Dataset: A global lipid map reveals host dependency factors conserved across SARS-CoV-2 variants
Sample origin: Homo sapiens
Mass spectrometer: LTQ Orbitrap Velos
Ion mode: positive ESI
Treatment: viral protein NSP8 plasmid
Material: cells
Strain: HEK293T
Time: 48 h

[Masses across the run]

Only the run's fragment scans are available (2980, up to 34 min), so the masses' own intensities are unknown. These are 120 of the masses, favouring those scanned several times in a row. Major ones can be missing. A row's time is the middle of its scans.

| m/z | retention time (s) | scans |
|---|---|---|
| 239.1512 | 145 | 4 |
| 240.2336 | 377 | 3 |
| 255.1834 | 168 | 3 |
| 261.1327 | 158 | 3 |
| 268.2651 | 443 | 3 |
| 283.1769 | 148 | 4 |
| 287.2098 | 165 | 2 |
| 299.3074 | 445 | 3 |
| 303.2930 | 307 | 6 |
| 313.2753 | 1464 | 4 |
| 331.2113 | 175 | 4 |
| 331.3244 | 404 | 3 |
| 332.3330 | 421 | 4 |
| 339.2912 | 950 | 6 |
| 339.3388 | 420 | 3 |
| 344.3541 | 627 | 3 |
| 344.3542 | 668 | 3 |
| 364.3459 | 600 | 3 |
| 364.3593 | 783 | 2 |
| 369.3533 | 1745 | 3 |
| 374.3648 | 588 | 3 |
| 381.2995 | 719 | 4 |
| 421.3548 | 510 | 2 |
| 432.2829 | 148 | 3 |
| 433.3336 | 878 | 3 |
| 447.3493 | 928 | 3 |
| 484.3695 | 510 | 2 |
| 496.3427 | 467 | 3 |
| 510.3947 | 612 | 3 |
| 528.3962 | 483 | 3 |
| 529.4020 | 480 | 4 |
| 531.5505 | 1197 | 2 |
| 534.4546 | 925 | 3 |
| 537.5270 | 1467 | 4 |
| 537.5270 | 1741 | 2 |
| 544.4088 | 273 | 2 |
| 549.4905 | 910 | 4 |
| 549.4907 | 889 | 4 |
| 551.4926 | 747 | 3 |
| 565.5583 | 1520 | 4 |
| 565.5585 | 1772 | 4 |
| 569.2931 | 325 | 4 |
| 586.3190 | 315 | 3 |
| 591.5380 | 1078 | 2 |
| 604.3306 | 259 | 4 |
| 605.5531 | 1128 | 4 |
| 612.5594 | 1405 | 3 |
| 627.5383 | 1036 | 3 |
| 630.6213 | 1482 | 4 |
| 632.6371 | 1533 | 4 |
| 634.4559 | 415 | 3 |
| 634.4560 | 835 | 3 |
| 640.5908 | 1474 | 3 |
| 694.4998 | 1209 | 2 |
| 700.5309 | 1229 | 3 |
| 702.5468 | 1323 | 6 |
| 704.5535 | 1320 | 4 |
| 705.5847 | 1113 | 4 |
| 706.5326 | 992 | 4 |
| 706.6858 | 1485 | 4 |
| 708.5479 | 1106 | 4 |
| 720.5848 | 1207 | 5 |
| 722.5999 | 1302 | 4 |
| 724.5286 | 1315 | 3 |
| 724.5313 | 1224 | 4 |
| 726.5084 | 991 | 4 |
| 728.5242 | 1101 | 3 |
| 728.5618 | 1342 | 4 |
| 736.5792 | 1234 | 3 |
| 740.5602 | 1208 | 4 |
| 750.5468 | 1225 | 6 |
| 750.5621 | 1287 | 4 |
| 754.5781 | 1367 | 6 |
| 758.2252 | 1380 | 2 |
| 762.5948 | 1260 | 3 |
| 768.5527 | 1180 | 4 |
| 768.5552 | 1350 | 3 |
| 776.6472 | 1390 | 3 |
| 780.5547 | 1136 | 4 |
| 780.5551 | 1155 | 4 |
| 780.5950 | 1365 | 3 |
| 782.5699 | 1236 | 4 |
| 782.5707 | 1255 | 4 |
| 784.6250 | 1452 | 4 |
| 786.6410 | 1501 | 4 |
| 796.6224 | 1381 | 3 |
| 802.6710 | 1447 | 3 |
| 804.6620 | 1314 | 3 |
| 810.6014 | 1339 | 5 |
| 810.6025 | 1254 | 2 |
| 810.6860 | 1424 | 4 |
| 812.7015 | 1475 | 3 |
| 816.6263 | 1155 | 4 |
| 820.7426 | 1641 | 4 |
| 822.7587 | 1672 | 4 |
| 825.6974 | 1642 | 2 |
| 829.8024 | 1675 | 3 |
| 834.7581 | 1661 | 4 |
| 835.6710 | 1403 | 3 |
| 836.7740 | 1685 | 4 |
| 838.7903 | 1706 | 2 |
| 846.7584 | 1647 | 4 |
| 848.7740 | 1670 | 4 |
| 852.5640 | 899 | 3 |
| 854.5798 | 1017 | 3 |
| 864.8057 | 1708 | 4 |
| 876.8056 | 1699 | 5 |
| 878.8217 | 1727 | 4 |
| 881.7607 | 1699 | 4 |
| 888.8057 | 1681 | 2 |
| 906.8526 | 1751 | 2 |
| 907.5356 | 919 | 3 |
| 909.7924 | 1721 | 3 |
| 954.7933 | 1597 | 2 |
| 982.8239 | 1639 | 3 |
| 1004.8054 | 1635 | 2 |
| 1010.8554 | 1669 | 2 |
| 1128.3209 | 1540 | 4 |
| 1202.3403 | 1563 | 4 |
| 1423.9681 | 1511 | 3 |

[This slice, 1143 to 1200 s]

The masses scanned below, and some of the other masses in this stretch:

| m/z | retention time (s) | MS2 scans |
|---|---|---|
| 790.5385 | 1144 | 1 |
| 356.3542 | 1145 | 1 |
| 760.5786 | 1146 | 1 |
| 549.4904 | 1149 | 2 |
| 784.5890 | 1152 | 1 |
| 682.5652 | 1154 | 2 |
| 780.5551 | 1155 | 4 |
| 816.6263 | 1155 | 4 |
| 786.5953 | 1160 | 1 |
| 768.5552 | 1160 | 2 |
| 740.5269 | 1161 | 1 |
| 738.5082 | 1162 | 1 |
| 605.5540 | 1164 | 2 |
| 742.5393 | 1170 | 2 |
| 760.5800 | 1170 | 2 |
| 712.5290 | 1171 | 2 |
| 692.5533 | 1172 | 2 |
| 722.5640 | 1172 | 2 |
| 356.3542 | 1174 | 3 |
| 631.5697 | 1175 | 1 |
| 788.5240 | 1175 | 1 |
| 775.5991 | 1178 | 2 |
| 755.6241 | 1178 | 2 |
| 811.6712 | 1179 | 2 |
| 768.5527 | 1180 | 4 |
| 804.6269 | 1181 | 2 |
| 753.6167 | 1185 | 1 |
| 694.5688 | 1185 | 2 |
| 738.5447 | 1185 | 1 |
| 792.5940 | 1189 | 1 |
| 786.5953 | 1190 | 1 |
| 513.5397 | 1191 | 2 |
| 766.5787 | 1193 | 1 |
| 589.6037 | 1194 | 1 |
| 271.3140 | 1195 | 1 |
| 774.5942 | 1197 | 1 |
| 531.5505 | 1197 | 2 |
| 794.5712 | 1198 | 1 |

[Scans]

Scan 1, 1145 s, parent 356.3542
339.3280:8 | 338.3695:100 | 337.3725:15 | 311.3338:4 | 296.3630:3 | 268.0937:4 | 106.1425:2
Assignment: Ion formula C22H46NO2+; adduct and structure open. Some main peaks are unassigned, so the spectrum may be mixed.

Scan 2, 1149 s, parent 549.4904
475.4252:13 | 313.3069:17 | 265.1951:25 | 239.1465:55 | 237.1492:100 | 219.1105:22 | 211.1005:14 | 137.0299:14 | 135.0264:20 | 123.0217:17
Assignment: Ion formula C35H65O4+; adduct and structure open. This scan alone may not settle the call. Some main peaks are unassigned, so the spectrum may be mixed.

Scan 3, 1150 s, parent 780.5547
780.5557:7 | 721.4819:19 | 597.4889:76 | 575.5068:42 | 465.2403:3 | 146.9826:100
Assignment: C42H80NNaO8P+; most likely C42H80NO8P as [M+Na]+. No structure assigned. Confidence 0.83. Likely class: Glycerophospholipids.
Peak formulas, by exact mass: 780.5557: C42H80NNaO8P+ (precursor); 721.4819: C39H71NaO8P+; 575.5068: C37H67O4+; 146.9826: C2H5NaO4P+

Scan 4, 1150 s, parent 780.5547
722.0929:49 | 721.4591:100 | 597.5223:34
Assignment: Best ion formula, uncertain: C42H80NNaO8P+.

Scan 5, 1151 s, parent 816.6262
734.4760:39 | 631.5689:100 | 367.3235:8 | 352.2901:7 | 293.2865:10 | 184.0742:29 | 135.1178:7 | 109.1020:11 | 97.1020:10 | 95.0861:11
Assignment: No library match. No confident formula. Low-mass fragments fit 135.1178 C10H15+, 109.1020 C8H13+, 97.1020 C7H13+, 95.0861 C7H11+.

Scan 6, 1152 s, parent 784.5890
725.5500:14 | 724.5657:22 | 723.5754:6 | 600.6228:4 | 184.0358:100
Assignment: Best ion formula, uncertain: C44H83NO8P+.

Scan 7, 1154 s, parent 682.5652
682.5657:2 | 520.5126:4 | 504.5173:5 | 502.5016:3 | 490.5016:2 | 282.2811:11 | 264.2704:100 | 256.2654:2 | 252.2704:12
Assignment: Likely the lipid HexCer 34:1;O2 (C40H77NO8, [M+H-H2O]+). Confidence 0.81.
Peak formulas, by exact mass: 682.5657: C40H76NO7+ (precursor); 504.5173: C34H66NO+; 282.2811: C18H36NO+; 264.2704: C18H34N+; 252.2704: C17H34N+

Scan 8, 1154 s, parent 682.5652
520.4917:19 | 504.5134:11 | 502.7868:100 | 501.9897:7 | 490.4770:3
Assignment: Likely inorganic or metal-containing ion. Confidence 0.80.

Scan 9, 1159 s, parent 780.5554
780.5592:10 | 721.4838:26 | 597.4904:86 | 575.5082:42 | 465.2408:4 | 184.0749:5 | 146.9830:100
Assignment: C42H80NNaO8P+; most likely C42H80NO8P as [M+Na]+. No structure assigned. Confidence 0.83.
Peak formulas, by exact mass: 780.5592: C42H80NNaO8P+ (precursor); 721.4838: C39H71NaO8P+; 575.5082: C37H67O4+; 146.9830: C2H5NaO4P+

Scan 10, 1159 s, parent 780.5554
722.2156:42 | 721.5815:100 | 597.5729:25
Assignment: Best ion formula, uncertain: C42H80NNaO8P+. This scan alone may not settle the call.

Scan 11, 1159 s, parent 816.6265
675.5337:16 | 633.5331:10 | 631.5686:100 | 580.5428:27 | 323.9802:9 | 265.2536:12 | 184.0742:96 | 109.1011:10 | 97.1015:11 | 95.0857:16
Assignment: Best ion formula, uncertain: C44H87N3O8P+. Another ion of the same compound would help confirm this. Confidence 0.52.
Peak formulas, by exact mass: 631.5686: C41H75O4+; 580.5428: C35H70N3O3+; 265.2536: C18H33O+; 184.0742: C5H15NO4P+; 109.1011: C8H13+; 97.1015: C7H13+; 95.0857: C7H11+

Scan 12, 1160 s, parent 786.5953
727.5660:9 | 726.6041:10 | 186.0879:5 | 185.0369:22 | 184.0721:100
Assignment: Best ion formula, uncertain: C44H83NO8P+. What was isolated is the M+2 isotope of that ion.

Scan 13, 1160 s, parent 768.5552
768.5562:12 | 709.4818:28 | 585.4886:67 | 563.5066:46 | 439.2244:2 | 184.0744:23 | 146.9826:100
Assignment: C41H80NNaO8P+; most likely C41H80NO8P as [M+Na]+. No structure assigned. Confidence 0.74. Likely class: Glycerophospholipids.
Peak formulas, by exact mass: 768.5562: C41H80NNaO8P+ (precursor); 709.4818: C38H71NaO8P+; 585.4886: C36H66NaO4+; 563.5066: C36H67O4+; 146.9826: C2H5NaO4P+

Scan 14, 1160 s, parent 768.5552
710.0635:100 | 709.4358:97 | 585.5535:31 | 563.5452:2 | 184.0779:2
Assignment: Best ion formula, uncertain: C41H80NNaO8P+. Some main peaks are unassigned, so the spectrum may be mixed.

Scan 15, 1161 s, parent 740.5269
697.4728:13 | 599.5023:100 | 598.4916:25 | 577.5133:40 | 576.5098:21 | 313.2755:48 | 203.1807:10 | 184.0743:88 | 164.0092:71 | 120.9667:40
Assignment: Ion formula C41H75NO8P+; adduct and structure open.

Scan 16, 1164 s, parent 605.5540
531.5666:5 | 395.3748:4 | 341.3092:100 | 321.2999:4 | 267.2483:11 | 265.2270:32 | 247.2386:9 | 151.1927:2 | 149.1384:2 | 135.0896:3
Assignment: Best ion formula, uncertain: C39H73O4+. This scan alone may not settle the call. Some main peaks are unassigned, so the spectrum may be mixed.

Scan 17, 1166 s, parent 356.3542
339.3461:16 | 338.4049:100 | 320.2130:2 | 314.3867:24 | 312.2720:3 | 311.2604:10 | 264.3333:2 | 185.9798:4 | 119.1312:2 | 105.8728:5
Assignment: Ion formula C22H46NO2+; adduct and structure open. Some main peaks are unassigned, so the spectrum may be mixed.

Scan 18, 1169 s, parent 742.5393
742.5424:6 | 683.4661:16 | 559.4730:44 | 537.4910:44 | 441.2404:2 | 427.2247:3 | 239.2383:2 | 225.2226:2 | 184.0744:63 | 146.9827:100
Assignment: Likely the lipid PC 31:0 (C39H78NO8P, [M+Na]+). Confidence 0.82.
Peak formulas, by exact mass: 742.5424: C39H78NNaO8P+ (precursor); 683.4661: C36H69NaO8P+; 559.4730: C34H64NaO4+; 537.4910: C34H65O4+; 146.9827: C2H5NaO4P+

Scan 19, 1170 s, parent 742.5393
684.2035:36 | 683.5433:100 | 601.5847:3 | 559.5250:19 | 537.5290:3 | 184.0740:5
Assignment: Best ion formula, uncertain: C39H78NNaO8P+. This scan alone may not settle the call.

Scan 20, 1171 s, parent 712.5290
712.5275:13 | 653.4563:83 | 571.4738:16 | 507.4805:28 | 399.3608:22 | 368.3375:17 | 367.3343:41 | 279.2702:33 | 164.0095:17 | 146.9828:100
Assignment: Likely the lipid PC O-30:1 (C38H76NO7P, [M+Na]+). Confidence 0.85.
Peak formulas, by exact mass: 712.5275: C38H76NNaO7P+ (precursor); 653.4563: C35H67NaO7P+; 507.4805: C33H63O3+; 399.3608: C26H48NaO+; 279.2702: C19H35O+; 164.0095: C2H8NNaO4P+; 146.9828: C2H5NaO4P+

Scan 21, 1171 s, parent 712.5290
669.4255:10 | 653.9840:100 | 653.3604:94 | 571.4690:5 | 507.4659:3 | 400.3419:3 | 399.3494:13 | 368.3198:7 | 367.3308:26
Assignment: Ion formula C38H76NNaO7P+; adduct and structure open. This scan alone may not settle the call. Some main peaks are unassigned, so the spectrum may be mixed.

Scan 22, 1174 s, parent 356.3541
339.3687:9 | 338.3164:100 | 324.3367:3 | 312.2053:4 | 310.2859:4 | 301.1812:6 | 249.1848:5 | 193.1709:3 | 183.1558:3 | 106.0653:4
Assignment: Best ion formula, uncertain: C22H46NO2+.

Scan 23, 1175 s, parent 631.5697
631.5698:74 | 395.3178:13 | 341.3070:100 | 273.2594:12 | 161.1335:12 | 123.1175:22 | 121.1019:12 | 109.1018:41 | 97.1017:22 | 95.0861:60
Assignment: C41H75O4+; most likely C41H76O5 as [M+H-H2O]+. No structure assigned. Confidence 0.91. Likely class: Glycerolipids.
Peak formulas, by exact mass: 631.5698: C41H75O4+ (precursor); 395.3178: C24H43O4+; 341.3070: C21H41O3+; 273.2594: C20H33+; 161.1335: C12H17+; 123.1175: C9H15+; 121.1019: C9H13+; 109.1018: C8H13+; 97.1017: C7H13+; 95.0861: C7H11+

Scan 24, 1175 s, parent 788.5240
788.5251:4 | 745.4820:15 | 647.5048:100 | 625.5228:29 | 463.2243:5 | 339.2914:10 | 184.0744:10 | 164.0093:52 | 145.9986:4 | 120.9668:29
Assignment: Best ion formula, uncertain: C43H76NNaO8P+. Confidence 0.84. Likely class: Glycerophospholipids.
Peak formulas, by exact mass: 788.5251: C43H76NNaO8P+ (precursor); 745.4820: C41H71NaO8P+; 625.5228: C41H69O4+; 463.2243: C23H37NaO6P+; 339.2914: C21H39O3+; 164.0093: C2H8NNaO4P+

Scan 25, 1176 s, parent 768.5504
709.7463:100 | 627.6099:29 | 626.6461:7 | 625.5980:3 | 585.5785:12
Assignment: Best ion formula, uncertain: C43H77NO8P+. What was isolated is the M+2 isotope of that ion.

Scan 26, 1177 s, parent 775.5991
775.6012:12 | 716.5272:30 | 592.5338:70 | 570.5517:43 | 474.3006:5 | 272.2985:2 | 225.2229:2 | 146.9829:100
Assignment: Best ion formula, uncertain: C42H84N2O8P+. This scan alone may not settle the call. Confidence 0.73.
Peak formulas, by exact mass: 775.6012: C42H84N2O8P+ (precursor); 716.5272: C39H75NO8P+; 592.5338: C37H70NO4+; 474.3006: C24H45NO6P+

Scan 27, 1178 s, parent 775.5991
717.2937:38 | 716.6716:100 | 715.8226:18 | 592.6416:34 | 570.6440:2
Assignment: Best ion formula, uncertain: C42H84N2O8P+. This scan alone may not settle the call. Some main peaks are unassigned, so the spectrum may be mixed.

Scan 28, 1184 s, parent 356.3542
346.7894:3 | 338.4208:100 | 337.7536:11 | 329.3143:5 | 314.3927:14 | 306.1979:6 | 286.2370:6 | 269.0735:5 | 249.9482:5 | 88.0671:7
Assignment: Ion formula C22H46NO2+; adduct and structure open. Some main peaks are unassigned, so the spectrum may be mixed.

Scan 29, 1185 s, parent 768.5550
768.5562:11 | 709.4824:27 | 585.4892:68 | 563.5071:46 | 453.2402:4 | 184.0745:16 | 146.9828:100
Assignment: C41H80NNaO8P+; most likely C41H80NO8P as [M+Na]+. No structure assigned. Confidence 0.74. Likely class: Glycerophospholipids.
Peak formulas, by exact mass: 768.5562: C41H80NNaO8P+ (precursor); 709.4824: C38H71NaO8P+; 563.5071: C36H67O4+; 146.9828: C2H5NaO4P+

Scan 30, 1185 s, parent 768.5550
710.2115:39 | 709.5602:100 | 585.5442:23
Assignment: Best ion formula, uncertain: C41H80NNaO8P+. This scan alone may not settle the call.

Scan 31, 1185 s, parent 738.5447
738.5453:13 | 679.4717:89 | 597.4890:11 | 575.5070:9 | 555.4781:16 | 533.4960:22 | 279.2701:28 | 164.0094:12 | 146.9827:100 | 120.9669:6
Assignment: C40H78NNaO7P+; most likely C40H78NO7P as [M+Na]+. No structure assigned. Confidence 0.96. Likely class: Glycerophospholipids.
Peak formulas, by exact mass: 738.5453: C40H78NNaO7P+ (precursor); 679.4717: C37H69NaO7P+; 575.5070: C37H67O4+; 555.4781: C35H64NaO3+; 533.4960: C35H65O3+; 279.2701: C19H35O+; 164.0094: C2H8NNaO4P+; 146.9827: C2H5NaO4P+

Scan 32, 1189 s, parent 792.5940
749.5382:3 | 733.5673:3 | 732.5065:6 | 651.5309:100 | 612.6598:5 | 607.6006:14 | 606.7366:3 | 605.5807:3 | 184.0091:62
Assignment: A weak lead: PC 38:4, C46H84NO8P, [M+H-H2O]+. This scan alone may not settle the call. Confidence 0.68.

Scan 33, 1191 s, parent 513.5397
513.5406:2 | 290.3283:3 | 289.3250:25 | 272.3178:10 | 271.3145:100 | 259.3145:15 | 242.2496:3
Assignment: Likely inorganic or metal-containing ion. This scan alone may not settle the call. Confidence 0.78.

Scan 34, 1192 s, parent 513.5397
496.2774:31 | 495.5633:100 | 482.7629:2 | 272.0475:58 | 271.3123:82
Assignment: Likely inorganic or metal-containing ion. This scan alone may not settle the call. Confidence 0.78.

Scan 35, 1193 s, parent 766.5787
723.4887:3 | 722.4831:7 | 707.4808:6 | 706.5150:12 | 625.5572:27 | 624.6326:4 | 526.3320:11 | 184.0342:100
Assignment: Ion formula C44H81NO7P+; adduct and structure open. Some main peaks are unassigned, so the spectrum may be mixed.

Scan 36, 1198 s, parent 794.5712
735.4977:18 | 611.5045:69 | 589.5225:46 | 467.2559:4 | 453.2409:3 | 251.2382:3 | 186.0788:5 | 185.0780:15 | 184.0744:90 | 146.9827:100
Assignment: Best ion formula, uncertain: C43H82NNaO8P+. Confidence 0.67. Likely class: Glycerophospholipids.
Peak formulas, by exact mass: 735.4977: C40H73NaO8P+; 589.5225: C38H69O4+; 467.2559: C23H41NaO6P+; 146.9827: C2H5NaO4P+

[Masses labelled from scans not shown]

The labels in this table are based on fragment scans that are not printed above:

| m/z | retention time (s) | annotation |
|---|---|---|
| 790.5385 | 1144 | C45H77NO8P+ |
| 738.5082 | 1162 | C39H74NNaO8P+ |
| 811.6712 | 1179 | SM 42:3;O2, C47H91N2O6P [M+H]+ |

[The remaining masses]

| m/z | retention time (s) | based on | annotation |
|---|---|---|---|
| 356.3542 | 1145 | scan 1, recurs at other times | probably C22H46NO2+ (the spectrum may be mixed) (perhaps background, or a peak's tail) |
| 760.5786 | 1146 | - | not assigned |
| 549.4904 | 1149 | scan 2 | probably C35H65O4+ (the spectrum may be mixed) |
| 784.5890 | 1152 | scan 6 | tentatively C44H83NO8P+ |
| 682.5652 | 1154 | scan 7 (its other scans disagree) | likely HexCer 34:1;O2, C40H77NO8 [M+H-H2O]+ |
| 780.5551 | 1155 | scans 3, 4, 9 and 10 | probably C42H80NO8P [M+Na]+ |
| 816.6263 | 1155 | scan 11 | tentatively C44H87N3O8P+ |
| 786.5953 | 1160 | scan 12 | perhaps an isotope peak of C44H83NO8P+ |
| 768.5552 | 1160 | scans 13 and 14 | probably C41H80NO8P [M+Na]+ |
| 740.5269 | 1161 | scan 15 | probably C41H75NO8P+ |
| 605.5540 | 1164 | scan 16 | tentatively C39H73O4+ (the spectrum may be mixed) |
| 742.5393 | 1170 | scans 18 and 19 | likely PC 31:0, C39H78NO8P [M+Na]+ |
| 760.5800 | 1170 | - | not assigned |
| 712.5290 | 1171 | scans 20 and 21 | likely PC O-30:1, C38H76NO7P [M+Na]+ |
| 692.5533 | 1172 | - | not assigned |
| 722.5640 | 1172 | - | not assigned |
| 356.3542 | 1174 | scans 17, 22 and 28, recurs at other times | probably C22H46NO2+ (the spectrum may be mixed) (perhaps background, or a peak's tail) |
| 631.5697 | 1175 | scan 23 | probably C41H76O5 [M+H-H2O]+ |
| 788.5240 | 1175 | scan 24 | tentatively C43H76NNaO8P+ |
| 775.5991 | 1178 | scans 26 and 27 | tentatively C42H84N2O8P+ |
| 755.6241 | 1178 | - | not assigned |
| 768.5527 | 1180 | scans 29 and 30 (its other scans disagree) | probably C41H80NO8P [M+Na]+ |
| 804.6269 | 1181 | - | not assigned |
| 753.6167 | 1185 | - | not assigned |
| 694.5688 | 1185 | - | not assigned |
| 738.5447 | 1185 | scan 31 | probably C40H78NO7P [M+Na]+ |
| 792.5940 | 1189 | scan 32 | tentatively PC 38:4, C46H84NO8P [M+H-H2O]+ |
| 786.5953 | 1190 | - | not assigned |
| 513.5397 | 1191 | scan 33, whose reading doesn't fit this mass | not assigned |
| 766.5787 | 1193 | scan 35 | probably C44H81NO7P+ (the spectrum may be mixed) |
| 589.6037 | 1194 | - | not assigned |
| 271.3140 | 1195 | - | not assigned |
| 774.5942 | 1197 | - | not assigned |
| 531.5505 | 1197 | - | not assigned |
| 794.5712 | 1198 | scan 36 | tentatively C43H82NNaO8P+ |